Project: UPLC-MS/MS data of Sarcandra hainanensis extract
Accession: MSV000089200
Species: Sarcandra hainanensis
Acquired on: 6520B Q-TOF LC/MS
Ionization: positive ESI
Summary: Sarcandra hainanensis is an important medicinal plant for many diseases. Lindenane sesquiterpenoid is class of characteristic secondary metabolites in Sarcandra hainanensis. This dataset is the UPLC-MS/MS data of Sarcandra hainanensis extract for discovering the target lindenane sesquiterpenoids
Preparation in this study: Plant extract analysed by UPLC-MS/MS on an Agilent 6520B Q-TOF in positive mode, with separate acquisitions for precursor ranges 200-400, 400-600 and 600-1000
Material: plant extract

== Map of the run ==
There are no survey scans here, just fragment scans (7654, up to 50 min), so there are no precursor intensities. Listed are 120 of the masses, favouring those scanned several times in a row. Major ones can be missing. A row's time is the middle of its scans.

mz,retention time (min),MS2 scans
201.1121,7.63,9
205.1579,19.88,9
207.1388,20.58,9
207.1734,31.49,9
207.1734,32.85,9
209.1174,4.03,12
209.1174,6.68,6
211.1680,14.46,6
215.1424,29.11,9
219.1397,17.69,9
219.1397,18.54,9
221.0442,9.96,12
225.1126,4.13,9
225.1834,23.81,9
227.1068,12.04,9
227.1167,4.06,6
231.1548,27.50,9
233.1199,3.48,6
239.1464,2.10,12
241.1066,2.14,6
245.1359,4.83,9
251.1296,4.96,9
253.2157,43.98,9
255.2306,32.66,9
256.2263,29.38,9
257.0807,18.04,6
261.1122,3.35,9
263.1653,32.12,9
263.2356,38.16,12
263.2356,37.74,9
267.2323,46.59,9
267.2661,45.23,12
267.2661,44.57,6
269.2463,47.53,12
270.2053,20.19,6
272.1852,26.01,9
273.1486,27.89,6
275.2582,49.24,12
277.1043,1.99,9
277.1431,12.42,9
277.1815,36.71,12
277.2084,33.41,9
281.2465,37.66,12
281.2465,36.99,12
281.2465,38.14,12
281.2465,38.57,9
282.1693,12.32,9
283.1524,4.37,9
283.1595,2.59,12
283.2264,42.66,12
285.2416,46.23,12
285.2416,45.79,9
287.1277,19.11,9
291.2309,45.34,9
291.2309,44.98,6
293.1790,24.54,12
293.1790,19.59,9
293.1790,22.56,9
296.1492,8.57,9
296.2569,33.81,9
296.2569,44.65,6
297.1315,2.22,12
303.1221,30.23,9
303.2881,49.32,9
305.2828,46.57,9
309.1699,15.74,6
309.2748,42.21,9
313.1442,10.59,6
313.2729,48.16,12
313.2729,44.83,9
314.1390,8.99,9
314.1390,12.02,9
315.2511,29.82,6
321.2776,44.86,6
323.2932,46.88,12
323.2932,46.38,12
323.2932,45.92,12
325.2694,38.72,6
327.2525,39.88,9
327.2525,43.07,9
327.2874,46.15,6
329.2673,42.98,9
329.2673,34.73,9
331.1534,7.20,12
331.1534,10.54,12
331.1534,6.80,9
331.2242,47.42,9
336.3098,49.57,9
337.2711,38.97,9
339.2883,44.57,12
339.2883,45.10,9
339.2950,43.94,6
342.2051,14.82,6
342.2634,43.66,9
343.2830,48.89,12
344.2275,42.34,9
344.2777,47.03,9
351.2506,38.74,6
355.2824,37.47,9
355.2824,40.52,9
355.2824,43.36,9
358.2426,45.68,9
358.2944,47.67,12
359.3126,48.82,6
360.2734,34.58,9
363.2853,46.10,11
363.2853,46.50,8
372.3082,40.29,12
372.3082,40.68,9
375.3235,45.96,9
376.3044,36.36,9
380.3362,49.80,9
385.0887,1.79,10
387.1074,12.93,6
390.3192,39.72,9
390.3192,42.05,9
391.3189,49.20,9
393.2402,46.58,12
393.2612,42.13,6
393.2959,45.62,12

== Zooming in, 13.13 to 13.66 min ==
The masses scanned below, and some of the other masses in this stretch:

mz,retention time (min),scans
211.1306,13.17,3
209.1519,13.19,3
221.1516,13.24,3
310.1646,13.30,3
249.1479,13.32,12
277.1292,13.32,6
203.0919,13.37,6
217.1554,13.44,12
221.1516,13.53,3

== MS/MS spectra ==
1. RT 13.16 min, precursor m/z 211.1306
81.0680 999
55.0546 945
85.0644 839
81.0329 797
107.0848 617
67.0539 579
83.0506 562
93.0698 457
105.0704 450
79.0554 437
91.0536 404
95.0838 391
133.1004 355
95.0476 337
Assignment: Level 3: related to the [M+H-H2O]+ ion of Dodecanedioic acid, O=C(O)CCCCCCCCCCC(=O)O, with -H2 (-2.0157 Da). That gives C12H19O3+. The formula is firmer than the structure.

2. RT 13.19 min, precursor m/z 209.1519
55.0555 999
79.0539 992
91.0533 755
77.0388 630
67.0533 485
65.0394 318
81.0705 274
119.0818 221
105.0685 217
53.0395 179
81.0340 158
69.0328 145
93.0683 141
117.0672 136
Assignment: Ion formula C13H21O2+; adduct and structure open. (p = 1.00)

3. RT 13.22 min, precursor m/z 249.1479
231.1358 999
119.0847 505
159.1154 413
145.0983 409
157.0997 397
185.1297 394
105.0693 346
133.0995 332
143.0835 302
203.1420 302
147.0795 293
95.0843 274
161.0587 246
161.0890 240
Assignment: Ion C15H21O3+, likely [M+H]+ of C15H20O3; structure open. (p = 1.00).
Possible structures for C15H20O3 [M+H]+ (probability): Atractylenolide III, C=C1CCCC2(C)CC3(O)OC(=O)C(C)=C3CC12 48% | CC1=CCC2=C(C)C(=O)OC2(O)CC=C(C)CC1 5% | none of these 47%

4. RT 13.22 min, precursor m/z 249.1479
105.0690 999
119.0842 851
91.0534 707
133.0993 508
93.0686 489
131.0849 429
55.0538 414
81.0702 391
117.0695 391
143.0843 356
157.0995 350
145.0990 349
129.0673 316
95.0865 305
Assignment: Ion C15H21O3+, likely [M+H]+ of C15H20O3; structure open. (p = 0.92) Class: Prenol lipids.

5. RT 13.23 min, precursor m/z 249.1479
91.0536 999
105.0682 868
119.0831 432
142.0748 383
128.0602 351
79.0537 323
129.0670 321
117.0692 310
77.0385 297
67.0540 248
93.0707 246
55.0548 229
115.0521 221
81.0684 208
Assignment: Ion C15H21O3+, likely [M+H]+ of C15H20O3; structure open. (p = 0.96) Class: Prenol lipids.

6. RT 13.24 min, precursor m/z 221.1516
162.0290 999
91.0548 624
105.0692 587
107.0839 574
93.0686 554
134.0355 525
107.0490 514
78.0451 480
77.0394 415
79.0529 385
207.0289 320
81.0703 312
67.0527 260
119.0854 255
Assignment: Ion formula C14H21O2+; adduct and structure open. This scan alone may not settle the call. (p = 0.97)

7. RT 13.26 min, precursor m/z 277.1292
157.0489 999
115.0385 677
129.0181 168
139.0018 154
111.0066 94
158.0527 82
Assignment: [M+H]+ of C12H20O7; a weak lead is Triethyl citrate, CCOC(=O)CC(O)(CC(=O)OCC)C(=O)OCC or something close to it. This scan alone may not settle the call. (p = 0.66).
Possible structures for C12H20O7 [M+H]+ (probability): Triethyl citrate, CCOC(=O)CC(O)(CC(=O)OCC)C(=O)OCC 31% | 2,5-diethoxy-3-ethoxycarbonyl-5-oxopentanoic acid, CCOC(=O)CC(C(=O)OCC)C(OCC)C(=O)O 3% | none of these 66%

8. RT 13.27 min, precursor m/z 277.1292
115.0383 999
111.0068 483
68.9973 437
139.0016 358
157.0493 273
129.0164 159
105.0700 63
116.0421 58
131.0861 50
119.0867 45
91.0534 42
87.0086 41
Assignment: Likely Triethyl citrate, CCOC(=O)CC(O)(CC(=O)OCC)C(=O)OCC or a close isomer (C12H20O7, [M+H]+). This scan alone may not settle the call. (p = 0.78).
Possible structures for C12H20O7 [M+H]+ (probability): Triethyl citrate, CCOC(=O)CC(O)(CC(=O)OCC)C(=O)OCC 40% | 2,5-diethoxy-3-ethoxycarbonyl-5-oxopentanoic acid, CCOC(=O)CC(C(=O)OCC)C(OCC)C(=O)O 4% | CCOC(=O)C1OC(C)(OCC)OC1C(=O)OCC 3% | none of these 53%

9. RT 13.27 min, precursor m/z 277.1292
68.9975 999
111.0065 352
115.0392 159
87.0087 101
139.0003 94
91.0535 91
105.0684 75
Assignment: Likely Triethyl citrate, CCOC(=O)CC(O)(CC(=O)OCC)C(=O)OCC or a close isomer (C12H20O7, [M+H]+). This scan alone may not settle the call. (p = 0.76).
Possible structures for C12H20O7 [M+H]+ (probability): Triethyl citrate, CCOC(=O)CC(O)(CC(=O)OCC)C(=O)OCC 36% | 2,5-diethoxy-3-ethoxycarbonyl-5-oxopentanoic acid, CCOC(=O)CC(C(=O)OCC)C(OCC)C(=O)O 4% | none of these 60%

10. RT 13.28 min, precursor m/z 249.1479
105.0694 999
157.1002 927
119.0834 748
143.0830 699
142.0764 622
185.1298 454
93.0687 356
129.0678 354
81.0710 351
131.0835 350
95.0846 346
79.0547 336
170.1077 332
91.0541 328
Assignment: Ion C15H21O3+, likely [M+H]+ of C15H20O3; structure open. (p = 0.94) Class: Prenol lipids.

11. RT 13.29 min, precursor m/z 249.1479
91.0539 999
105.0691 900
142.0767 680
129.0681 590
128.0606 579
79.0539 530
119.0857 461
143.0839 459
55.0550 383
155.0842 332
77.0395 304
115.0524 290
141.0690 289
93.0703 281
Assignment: Ion C15H21O3+, likely [M+H]+ of C15H20O3; structure open. (p = 0.96) Class: Prenol lipids.

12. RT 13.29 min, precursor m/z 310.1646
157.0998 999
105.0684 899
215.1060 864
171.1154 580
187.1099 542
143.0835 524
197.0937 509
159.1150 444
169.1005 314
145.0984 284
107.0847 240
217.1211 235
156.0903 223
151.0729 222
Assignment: Ion formula C16H24NO5+; adduct and structure open. (p = 0.93)

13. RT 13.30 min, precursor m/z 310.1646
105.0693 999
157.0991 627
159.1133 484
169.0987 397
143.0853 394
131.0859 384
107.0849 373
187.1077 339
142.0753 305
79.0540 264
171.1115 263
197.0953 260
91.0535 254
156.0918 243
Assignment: Ion formula C16H24NO5+; adduct and structure open. This scan alone may not settle the call. (p = 0.92)

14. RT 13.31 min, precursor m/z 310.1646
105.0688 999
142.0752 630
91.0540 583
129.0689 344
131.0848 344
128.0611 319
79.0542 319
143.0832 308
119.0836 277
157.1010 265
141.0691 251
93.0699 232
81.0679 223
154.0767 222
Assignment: Best ion formula, uncertain: C16H24NO5+. (p = 0.52)

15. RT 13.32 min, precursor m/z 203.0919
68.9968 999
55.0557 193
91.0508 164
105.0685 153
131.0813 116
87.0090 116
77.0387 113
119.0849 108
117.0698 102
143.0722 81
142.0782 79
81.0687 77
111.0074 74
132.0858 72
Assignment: Not annotated.

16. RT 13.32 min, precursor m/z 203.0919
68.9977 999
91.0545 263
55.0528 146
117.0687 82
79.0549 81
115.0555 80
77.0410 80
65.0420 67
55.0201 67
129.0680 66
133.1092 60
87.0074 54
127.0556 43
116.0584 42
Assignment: Formula candidates: C9H15O5+, score 0.13. Small ions: 87.0074 C3H3O3+, 79.0549 C6H7+, 55.0528 C4H7+.

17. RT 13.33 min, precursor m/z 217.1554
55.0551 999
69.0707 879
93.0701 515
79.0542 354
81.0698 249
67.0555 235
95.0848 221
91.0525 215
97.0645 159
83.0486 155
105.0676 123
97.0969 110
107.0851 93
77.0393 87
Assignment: Best ion formula, uncertain: C15H21O+. This scan alone may not settle the call. (p = 0.71)

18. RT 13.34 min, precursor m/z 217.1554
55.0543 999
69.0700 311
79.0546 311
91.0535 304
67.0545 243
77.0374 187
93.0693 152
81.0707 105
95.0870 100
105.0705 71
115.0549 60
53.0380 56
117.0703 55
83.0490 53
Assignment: Best ion formula, uncertain: C15H21O+. This scan alone may not settle the call. (p = 0.70)

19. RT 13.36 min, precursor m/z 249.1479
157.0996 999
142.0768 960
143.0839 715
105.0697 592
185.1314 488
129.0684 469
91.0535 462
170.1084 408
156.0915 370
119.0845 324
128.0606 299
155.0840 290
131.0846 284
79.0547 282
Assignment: Ion formula C15H21O3+; adduct and structure open. (p = 1.00) Class: Prenol lipids.

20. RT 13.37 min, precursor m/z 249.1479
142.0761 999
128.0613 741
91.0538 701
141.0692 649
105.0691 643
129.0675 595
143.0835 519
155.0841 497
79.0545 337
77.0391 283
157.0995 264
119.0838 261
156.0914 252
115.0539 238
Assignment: Ion C15H21O3+, likely [M+H]+ of C15H20O3; structure open. (p = 0.95)

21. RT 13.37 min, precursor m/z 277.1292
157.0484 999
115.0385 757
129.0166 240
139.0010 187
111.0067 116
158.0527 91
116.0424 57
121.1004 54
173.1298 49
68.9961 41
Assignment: Likely Triethyl citrate, CCOC(=O)CC(O)(CC(=O)OCC)C(=O)OCC or a close isomer (C12H20O7, [M+H]+). (p = 0.89).
Possible structures for C12H20O7 [M+H]+ (probability): Triethyl citrate, CCOC(=O)CC(O)(CC(=O)OCC)C(=O)OCC 46% | 2,5-diethoxy-3-ethoxycarbonyl-5-oxopentanoic acid, CCOC(=O)CC(C(=O)OCC)C(OCC)C(=O)O 5% | CCOC(=O)C1OC(C)(OCC)OC1C(=O)OCC 3% | none of these 46%

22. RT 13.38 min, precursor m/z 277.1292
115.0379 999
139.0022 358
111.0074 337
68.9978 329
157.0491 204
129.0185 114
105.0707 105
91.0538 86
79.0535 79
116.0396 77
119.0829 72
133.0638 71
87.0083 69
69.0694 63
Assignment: Likely Triethyl citrate, CCOC(=O)CC(O)(CC(=O)OCC)C(=O)OCC or a close isomer (C12H20O7, [M+H]+). This scan alone may not settle the call. (p = 0.89).
Possible structures for C12H20O7 [M+H]+ (probability): Triethyl citrate, CCOC(=O)CC(O)(CC(=O)OCC)C(=O)OCC 44% | 2,5-diethoxy-3-ethoxycarbonyl-5-oxopentanoic acid, CCOC(=O)CC(C(=O)OCC)C(OCC)C(=O)O 5% | CCOC(=O)C1OC(C)(OCC)OC1C(=O)OCC 3% | none of these 48%

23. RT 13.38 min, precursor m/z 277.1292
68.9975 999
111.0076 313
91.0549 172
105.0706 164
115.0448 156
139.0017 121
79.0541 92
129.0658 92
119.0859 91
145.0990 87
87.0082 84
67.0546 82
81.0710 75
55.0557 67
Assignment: Likely Triethyl citrate, CCOC(=O)CC(O)(CC(=O)OCC)C(=O)OCC or a close isomer (C12H20O7, [M+H]+). This scan alone may not settle the call. (p = 0.88).
Possible structures for C12H20O7 [M+H]+ (probability): Triethyl citrate, CCOC(=O)CC(O)(CC(=O)OCC)C(=O)OCC 44% | 2,5-diethoxy-3-ethoxycarbonyl-5-oxopentanoic acid, CCOC(=O)CC(C(=O)OCC)C(OCC)C(=O)O 5% | CCOC(=O)C1OC(C)(OCC)OC1C(=O)OCC 3% | none of these 48%

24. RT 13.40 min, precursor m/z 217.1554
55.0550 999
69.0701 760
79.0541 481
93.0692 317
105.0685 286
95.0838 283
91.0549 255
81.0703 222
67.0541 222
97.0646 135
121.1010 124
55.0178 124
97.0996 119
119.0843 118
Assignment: Best ion formula, uncertain: C15H21O+. This scan alone may not settle the call. (p = 0.77)

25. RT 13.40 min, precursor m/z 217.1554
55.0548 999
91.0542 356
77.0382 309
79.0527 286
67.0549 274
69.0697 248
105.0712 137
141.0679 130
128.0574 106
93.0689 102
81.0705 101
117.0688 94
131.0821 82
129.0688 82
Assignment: Best ion formula, uncertain: C15H21O+. This scan alone may not settle the call. (p = 0.63)

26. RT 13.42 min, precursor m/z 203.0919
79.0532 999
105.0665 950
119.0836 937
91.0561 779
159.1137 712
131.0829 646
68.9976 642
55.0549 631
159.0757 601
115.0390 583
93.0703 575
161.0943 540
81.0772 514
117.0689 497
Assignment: Small ions: 93.0703 C7H9+, 55.0549 C4H7+.

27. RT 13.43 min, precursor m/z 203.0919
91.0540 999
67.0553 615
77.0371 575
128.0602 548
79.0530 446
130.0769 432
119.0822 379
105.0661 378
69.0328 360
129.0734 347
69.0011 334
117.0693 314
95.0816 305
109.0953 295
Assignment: Formula candidates: C10H11N4O+, score 0.70; C9H15O5+, score 0.08. Top candidate: [M+H]+ of C10H10N4O. Small ions: 67.0553 C5H7+.

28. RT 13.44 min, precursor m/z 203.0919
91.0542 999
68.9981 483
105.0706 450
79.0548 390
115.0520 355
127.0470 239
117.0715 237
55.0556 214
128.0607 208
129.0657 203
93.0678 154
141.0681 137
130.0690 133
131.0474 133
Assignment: Formula candidates: C9H15O5+, score 0.08. Mass differences fit C2H5NO2 to 128.0607. Small ions: 79.0548 C6H7+.

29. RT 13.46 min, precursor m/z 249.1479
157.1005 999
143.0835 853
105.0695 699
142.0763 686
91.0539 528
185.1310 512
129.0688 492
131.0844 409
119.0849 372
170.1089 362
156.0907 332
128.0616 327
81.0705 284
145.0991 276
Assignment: Ion C15H21O3+, likely [M+H]+ of C15H20O3; structure open. (p = 0.94) Class: Prenol lipids.

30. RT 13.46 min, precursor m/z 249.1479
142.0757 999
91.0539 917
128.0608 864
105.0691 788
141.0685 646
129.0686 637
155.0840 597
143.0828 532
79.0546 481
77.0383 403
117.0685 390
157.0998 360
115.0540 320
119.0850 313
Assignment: Ion C15H21O3+, likely [M+H]+ of C15H20O3; structure open. (p = 0.95) Class: Prenol lipids.

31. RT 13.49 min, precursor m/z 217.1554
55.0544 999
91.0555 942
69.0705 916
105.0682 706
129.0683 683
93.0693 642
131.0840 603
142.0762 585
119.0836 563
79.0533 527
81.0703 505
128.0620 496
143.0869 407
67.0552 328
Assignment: Ion formula C15H21O+; adduct and structure open. (p = 1.00)

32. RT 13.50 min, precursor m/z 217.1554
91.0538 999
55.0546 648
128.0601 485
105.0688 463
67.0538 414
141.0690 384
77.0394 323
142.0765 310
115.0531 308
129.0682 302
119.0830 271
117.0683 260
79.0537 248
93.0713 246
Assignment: Ion formula C15H21O+; adduct and structure open. (p = 1.00)

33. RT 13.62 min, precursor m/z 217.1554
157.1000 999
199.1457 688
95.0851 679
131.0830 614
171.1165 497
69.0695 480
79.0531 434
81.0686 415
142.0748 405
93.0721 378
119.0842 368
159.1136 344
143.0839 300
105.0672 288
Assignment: Ion formula C15H21O+; adduct and structure open. (p = 1.00)

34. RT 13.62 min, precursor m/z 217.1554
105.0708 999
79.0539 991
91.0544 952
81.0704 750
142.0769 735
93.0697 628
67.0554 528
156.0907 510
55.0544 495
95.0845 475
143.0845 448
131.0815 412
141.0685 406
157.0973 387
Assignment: Ion formula C15H21O+; adduct and structure open. (p = 1.00)

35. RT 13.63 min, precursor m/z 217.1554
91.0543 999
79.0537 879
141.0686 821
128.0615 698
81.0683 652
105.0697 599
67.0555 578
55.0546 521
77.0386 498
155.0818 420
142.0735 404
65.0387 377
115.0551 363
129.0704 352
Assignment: Ion formula C15H21O+; adduct and structure open. This scan alone may not settle the call. (p = 0.96)

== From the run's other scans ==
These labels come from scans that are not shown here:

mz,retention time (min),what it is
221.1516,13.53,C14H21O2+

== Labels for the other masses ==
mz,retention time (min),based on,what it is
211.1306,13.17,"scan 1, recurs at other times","C12H19O3+ (perhaps background, or a peak's tail)"
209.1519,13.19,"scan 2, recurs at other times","C13H21O2+ (perhaps background, or a peak's tail)"
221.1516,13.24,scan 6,probably C14H21O2+
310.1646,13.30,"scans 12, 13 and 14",C16H24NO5+
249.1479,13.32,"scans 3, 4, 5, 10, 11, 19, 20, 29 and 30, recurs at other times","probably C15H20O3 [M+H]+ (perhaps background, or a peak's tail)"
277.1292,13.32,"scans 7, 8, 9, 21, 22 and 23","likely Triethyl citrate or an isomer, C12H20O7 [M+H]+, usually a lab contaminant"
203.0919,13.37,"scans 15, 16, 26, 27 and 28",no label
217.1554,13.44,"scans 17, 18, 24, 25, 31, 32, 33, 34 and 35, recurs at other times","tentatively C15H21O+ (perhaps background, or a peak's tail)"